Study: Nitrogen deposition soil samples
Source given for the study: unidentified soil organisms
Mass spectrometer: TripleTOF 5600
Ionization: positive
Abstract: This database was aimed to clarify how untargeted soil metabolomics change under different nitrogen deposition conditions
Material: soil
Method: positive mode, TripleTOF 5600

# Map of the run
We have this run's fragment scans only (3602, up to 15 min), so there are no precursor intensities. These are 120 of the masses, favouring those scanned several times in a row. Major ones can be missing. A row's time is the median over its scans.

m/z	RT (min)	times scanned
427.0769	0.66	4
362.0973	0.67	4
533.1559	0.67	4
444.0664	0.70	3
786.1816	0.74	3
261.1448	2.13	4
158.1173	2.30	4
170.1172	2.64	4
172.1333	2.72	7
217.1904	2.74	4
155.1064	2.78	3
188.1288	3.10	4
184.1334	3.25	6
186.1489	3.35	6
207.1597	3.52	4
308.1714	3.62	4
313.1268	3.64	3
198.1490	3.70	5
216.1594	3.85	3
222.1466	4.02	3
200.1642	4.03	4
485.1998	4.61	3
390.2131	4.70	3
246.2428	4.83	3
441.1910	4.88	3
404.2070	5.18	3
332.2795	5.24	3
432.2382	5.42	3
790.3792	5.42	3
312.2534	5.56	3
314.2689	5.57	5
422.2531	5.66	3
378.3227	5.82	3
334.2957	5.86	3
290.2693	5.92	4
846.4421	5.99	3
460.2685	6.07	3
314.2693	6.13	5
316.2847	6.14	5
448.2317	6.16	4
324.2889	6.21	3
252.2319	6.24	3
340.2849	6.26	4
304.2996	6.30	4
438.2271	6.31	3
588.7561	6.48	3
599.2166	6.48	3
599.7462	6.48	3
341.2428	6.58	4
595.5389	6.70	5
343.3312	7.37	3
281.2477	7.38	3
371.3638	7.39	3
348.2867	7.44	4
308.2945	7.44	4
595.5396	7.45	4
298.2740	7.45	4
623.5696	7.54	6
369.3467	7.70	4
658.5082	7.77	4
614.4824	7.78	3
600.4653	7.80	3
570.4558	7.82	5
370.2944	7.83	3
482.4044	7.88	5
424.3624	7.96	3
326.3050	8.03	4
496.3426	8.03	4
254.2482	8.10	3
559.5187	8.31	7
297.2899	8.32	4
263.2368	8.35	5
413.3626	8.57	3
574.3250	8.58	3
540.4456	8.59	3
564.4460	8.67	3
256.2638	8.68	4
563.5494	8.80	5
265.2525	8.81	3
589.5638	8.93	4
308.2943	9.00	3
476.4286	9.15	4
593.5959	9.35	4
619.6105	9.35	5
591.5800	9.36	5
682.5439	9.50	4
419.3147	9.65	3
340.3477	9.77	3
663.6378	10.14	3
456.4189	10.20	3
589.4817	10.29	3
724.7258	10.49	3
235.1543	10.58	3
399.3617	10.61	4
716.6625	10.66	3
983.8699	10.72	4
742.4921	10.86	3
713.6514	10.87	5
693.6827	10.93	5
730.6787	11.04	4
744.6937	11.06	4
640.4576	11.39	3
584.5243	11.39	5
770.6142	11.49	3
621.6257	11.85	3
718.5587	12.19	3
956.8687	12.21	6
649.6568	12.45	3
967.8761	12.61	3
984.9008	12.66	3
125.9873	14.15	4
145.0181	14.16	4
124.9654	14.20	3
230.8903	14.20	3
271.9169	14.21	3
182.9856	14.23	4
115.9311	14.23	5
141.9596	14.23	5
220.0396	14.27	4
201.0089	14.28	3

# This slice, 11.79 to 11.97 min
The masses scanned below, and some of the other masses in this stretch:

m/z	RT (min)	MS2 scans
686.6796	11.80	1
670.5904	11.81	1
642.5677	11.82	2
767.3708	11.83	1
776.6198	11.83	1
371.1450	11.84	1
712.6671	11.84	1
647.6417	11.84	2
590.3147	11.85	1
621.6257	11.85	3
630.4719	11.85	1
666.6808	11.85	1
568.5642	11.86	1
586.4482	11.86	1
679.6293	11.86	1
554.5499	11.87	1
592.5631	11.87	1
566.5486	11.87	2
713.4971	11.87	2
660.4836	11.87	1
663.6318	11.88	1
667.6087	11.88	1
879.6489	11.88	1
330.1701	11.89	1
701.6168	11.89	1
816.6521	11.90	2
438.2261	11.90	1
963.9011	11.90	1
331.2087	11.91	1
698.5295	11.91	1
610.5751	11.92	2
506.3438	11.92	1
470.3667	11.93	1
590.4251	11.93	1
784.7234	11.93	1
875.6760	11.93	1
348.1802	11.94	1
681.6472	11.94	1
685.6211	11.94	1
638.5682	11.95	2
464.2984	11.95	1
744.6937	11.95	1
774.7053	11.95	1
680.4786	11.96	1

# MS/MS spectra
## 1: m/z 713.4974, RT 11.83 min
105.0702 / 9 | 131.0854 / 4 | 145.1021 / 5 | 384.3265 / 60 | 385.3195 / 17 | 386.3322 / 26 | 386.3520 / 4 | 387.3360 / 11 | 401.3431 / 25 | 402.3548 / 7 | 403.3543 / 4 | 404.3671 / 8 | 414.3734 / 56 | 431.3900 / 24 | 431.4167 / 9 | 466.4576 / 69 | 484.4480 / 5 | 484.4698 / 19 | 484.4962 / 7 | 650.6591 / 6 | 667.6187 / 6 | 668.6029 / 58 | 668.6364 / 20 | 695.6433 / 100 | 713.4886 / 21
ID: Small ions: 145.1021 C11H13+, 105.0702 C8H9+. Formula: undetermined. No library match.

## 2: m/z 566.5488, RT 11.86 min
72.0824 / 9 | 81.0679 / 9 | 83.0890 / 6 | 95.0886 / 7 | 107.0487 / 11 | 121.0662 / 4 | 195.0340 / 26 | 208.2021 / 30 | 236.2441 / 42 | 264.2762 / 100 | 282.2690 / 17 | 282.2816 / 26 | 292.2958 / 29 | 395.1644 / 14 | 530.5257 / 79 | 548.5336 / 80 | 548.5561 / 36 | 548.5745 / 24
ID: The ion is C36H72NO3+.

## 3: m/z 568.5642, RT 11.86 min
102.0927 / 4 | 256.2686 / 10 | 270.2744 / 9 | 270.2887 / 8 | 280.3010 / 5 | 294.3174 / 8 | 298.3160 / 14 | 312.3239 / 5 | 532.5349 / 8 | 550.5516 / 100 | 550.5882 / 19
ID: C36H74NO3+; most likely C36H73NO3 as [M+H]+. No structure assigned. A better scan would help confirm this. (p = 0.71).
Peaks: 550.5516 C36H72NO2+; 312.3239 C20H42NO+; 294.3174 C20H40N+; 280.3010 C19H38N+

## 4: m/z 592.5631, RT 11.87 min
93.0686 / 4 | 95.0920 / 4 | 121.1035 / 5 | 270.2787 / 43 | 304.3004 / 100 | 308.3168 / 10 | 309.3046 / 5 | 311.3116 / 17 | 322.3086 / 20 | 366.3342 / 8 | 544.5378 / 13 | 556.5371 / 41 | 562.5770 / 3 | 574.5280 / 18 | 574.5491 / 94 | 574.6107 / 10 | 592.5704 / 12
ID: Tentatively the lipid Cer 38:2;O2 (C38H73NO3, [M+H]+). A better scan would help confirm this. (p = 0.69).
Peaks: 592.5704 precursor; 366.3342 C23H44NO2+; 322.3086 C21H40NO+; 304.3004 C21H38N+; 270.2787 C17H36NO+; 93.0686 C7H9+

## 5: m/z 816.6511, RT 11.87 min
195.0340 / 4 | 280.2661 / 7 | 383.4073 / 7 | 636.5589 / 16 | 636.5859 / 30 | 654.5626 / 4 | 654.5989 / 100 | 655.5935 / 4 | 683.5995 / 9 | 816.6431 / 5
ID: Tentatively the lipid HexCer 40:1;O4 (C46H89NO10, [M+H]+). (p = 0.61).
Peaks: 683.5995 C45H79O4+; 655.5935 C40H79O6+; 654.5989 C40H80NO5+; 654.5626 C39H76NO6+; 636.5589 C39H74NO5+; 280.2661 C18H34NO+

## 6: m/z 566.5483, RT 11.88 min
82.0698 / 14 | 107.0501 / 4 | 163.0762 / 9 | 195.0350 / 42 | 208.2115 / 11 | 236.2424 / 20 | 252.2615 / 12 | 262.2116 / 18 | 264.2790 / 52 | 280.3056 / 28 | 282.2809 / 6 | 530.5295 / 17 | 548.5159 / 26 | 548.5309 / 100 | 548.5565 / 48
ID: The ion is C36H72NO3+. A better scan would help confirm this.

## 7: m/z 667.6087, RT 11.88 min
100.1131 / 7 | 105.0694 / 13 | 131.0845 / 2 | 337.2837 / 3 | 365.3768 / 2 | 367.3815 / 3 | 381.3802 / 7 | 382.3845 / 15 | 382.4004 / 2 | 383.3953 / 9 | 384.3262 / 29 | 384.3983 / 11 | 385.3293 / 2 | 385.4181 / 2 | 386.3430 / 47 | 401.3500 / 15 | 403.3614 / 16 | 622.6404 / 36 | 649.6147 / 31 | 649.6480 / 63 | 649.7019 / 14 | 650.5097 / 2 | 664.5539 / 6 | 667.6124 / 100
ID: Ion formula probably C44H79N2O2+. Another ion of the same compound would help confirm this.

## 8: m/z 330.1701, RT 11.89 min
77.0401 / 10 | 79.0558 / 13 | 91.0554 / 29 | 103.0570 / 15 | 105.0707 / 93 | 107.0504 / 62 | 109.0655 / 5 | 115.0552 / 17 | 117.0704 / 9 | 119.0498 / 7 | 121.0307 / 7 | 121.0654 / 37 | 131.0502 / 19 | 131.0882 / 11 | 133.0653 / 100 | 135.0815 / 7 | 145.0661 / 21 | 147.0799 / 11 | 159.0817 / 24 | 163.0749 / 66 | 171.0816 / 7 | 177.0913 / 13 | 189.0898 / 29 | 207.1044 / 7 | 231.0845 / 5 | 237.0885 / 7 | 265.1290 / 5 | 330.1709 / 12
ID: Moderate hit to 2,2`-{Methylenebis[(4,1-phenylene)oxymethylene]}bis(oxirane), c1cc(OCC2CO2)ccc1Cc1ccc(OCC2CO2)cc1; C19H20O4 as [M+NH4]+. The formula is firmer than the structure.
Peaks: 330.1709 precursor; 189.0898 C12H13O2+; 171.0816 C12H11O+; 163.0749 C10H11O2+; 159.0817 C11H11O+; 147.0799 C10H11O+; 145.0661 C10H9O+; 133.0653 C9H9O+; 121.0654 C8H9O+; 117.0704 C9H9+; 115.0552 C9H7+; 107.0504 C7H7O+; 91.0554 C7H7+; 79.0558 C6H7+; 77.0401 C6H5+

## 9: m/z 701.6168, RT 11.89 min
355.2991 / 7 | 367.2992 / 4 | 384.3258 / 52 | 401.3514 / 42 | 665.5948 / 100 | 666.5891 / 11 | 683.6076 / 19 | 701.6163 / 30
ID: [M+H]+ of C44H80N2O4; a weak lead is CCCCCCC(O)CCCCCCCCCCC(=O)NCc1cccc(CNC(=O)CCCCCCCCCCC(O)CCCCCC)c1 or something close to it. (p = 0.55).
Peaks: 701.6163 precursor; 683.6076 C44H79N2O3+; 666.5891 C44H76NO3+; 665.5948 C44H77N2O2+; 401.3514 C26H45N2O+; 384.3258 C26H42NO+

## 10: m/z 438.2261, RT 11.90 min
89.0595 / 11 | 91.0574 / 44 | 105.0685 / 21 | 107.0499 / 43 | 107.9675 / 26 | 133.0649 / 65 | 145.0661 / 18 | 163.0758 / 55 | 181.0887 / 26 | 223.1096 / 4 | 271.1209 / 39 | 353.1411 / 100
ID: Ion formula probably C26H32NO5+. (p = 0.68).
Peaks: 163.0758 C10H11O2+; 145.0661 C10H9O+; 133.0649 C9H9O+; 107.0499 C7H7O+; 105.0685 C8H9+

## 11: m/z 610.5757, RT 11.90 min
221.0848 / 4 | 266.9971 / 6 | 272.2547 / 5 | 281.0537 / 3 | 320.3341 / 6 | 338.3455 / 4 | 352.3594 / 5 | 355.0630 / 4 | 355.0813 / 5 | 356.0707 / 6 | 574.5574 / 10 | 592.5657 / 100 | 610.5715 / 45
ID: C38H76NO4+; most likely C38H75NO4 as [M+H]+. No structure assigned. (p = 0.97). Likely class: Fatty Acyls.
Peaks: 610.5715 precursor; 592.5657 C38H74NO3+; 574.5574 C38H72NO2+; 352.3594 C23H46NO+; 320.3341 C22H42N+

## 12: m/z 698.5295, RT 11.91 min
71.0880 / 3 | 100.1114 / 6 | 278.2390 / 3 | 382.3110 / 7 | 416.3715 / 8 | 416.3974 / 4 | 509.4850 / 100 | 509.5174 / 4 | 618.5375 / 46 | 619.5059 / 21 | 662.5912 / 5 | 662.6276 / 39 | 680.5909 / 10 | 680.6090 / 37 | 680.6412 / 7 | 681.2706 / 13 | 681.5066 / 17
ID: Mass differences fit NH3 to 681.5066. Small ions: 100.1114 C6H14N+. Formula: undetermined. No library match.

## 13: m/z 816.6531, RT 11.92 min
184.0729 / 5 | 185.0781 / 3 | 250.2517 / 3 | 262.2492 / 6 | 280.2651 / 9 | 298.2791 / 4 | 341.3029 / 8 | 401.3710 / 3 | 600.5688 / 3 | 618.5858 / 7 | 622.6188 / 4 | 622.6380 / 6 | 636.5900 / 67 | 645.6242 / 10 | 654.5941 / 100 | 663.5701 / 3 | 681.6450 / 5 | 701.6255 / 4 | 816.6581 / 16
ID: Tentatively the lipid HexCer 40:1;O4 (C46H89NO10, [M+H]+). (p = 0.61).
Peaks: 816.6581 precursor; 701.6255 C42H85O7+; 681.6450 C43H85O5+; 645.6242 C43H81O3+; 636.5900 C40H78NO4+; 618.5858 C40H76NO3+; 341.3029 C21H41O3+; 280.2651 C18H34NO+

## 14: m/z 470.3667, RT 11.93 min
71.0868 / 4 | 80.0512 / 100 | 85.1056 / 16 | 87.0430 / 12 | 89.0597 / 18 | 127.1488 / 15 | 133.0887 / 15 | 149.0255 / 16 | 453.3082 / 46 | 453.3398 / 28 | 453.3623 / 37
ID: Mass differences fit NH3 to 453.3398. Small ions: 127.1488 C9H19+, 89.0597 C4H9O2+, 87.0430 C4H7O2+. Formula: undetermined. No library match.

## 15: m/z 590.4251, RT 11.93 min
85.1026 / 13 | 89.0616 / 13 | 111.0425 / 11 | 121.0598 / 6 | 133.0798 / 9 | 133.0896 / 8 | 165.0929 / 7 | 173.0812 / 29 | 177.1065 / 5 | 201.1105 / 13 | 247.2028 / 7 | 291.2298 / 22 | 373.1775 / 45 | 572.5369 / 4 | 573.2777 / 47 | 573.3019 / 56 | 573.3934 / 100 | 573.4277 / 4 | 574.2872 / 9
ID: Ion formula probably C31H60NO9+. A better scan would help confirm this.

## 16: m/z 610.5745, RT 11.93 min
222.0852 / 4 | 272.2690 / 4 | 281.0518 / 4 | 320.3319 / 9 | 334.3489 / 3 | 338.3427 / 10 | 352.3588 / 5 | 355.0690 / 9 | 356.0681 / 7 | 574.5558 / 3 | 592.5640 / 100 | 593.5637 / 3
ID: C38H76NO4+; most likely C38H75NO4 as [M+H]+. No structure assigned. (p = 0.97).
Peaks: 592.5640 C38H74NO3+; 352.3588 C23H46NO+; 338.3427 C22H44NO+; 320.3319 C22H42N+

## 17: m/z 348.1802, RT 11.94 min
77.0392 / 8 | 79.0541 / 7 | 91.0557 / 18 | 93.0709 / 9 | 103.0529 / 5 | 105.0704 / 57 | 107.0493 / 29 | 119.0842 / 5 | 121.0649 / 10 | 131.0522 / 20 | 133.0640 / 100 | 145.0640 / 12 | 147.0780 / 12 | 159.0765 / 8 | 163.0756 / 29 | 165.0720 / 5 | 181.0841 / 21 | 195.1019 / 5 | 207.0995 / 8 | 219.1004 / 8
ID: C19H26NO5+; most likely C19H22O5 as [M+NH4]+. No structure assigned. (p = 0.74).
Possible structures for C19H22O5 [M+NH4]+ (probability): OCC(O)COc1ccc(Cc2ccc(OCC3CO3)cc2)cc1 (14%); OCC(O)COc1ccccc1Cc1ccccc1OCC1CO1 (6%); OCC(O)COc1ccccc1Cc1ccc(OCC2CO2)cc1 (5%); something else (75%)
Peaks: 219.1004 C13H15O3+; 195.1019 C11H15O3+; 163.0756 C10H11O2+; 145.0640 C10H9O+; 133.0640 C9H9O+; 121.0649 C8H9O+; 119.0842 C9H11+; 107.0493 C7H7O+; 105.0704 C8H9+; 103.0529 C8H7+; 93.0709 C7H9+; 91.0557 C7H7+; 79.0541 C6H7+; 77.0392 C6H5+

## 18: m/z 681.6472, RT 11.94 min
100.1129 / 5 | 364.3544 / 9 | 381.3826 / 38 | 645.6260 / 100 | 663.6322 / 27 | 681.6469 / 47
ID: C42H85N2O4+; most likely C42H84N2O4 as [M+H]+. No structure assigned. (p = 0.98). Likely class: Fatty Acyls.
Peaks: 681.6469 precursor; 645.6260 C42H81N2O2+; 381.3826 C24H49N2O+; 364.3544 C24H46NO+; 100.1129 C6H14N+

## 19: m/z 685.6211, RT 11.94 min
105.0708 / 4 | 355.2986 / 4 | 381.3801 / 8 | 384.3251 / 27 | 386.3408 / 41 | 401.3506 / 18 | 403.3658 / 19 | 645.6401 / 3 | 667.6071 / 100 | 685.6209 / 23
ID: C44H81N2O3+; most likely C44H80N2O3 as [M+H]+. No structure assigned. (p = 0.88).
Possible structures for C44H80N2O3 [M+H]+ (probability): CCCCCCCCCCCCCCCCCC(=O)NCc1cccc(CNC(=O)CCCCCCCCCCC(O)CCCCCC)c1 (23%); CCCCCCCCCCCCCCCCCC(=O)NCc1cccc(CNC(=O)CCCCCCCCCCCCCCCCCO)c1 (in silico) (3%); something else (74%)
Peaks: 685.6209 precursor; 403.3658 C26H47N2O+; 401.3506 C26H45N2O+; 386.3408 C26H44NO+; 384.3251 C26H42NO+; 105.0708 C8H9+

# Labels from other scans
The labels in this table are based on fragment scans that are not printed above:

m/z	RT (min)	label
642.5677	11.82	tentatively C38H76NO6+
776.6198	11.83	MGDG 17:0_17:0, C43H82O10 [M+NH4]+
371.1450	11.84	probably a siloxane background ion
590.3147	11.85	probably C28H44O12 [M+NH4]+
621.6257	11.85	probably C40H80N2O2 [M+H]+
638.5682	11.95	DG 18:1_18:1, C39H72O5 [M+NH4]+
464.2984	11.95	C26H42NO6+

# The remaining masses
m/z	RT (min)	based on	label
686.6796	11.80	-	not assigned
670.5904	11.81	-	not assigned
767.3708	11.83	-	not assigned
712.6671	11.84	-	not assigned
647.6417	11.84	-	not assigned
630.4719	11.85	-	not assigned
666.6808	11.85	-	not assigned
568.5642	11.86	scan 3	probably C36H73NO3 [M+H]+
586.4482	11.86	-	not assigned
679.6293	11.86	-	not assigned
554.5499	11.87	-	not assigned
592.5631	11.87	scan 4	tentatively Cer 38:2;O2, C38H73NO3 [M+H]+
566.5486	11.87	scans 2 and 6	probably C36H72NO3+
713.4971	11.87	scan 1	not assigned
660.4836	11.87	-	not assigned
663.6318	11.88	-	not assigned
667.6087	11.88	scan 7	tentatively C44H79N2O2+
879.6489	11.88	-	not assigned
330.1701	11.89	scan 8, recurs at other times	tentatively 2,2`-{Methylenebis[(4,1-phenylene)oxymethylene]}bis(oxirane) or an isomer, C19H20O4 [M+NH4]+, usually a lab contaminant (perhaps background, or a peak's tail)
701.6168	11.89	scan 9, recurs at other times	tentatively CCCCCCC(O)CCCCCCCCCCC(=O)NCc1cccc(CNC(=O)CCCCCCCCCCC(O)CCCCCC)c1 or an isomer, C44H80N2O4 [M+H]+, usually a lab contaminant (perhaps background, or a peak's tail)
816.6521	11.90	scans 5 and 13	tentatively HexCer 40:1;O4, C46H89NO10 [M+H]+
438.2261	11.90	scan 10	tentatively C26H32NO5+
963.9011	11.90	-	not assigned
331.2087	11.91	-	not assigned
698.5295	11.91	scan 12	not assigned
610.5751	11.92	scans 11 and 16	probably C38H75NO4 [M+H]+
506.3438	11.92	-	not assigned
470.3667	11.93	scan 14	not assigned
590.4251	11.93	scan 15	tentatively C31H60NO9+
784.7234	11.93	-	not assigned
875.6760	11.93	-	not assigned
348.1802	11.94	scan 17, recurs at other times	probably C19H22O5 [M+NH4]+ (perhaps background, or a peak's tail)
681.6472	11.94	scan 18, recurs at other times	probably C42H84N2O4 [M+H]+ (perhaps background, or a peak's tail)
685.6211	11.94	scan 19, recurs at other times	probably C44H80N2O3 [M+H]+ (perhaps background, or a peak's tail)
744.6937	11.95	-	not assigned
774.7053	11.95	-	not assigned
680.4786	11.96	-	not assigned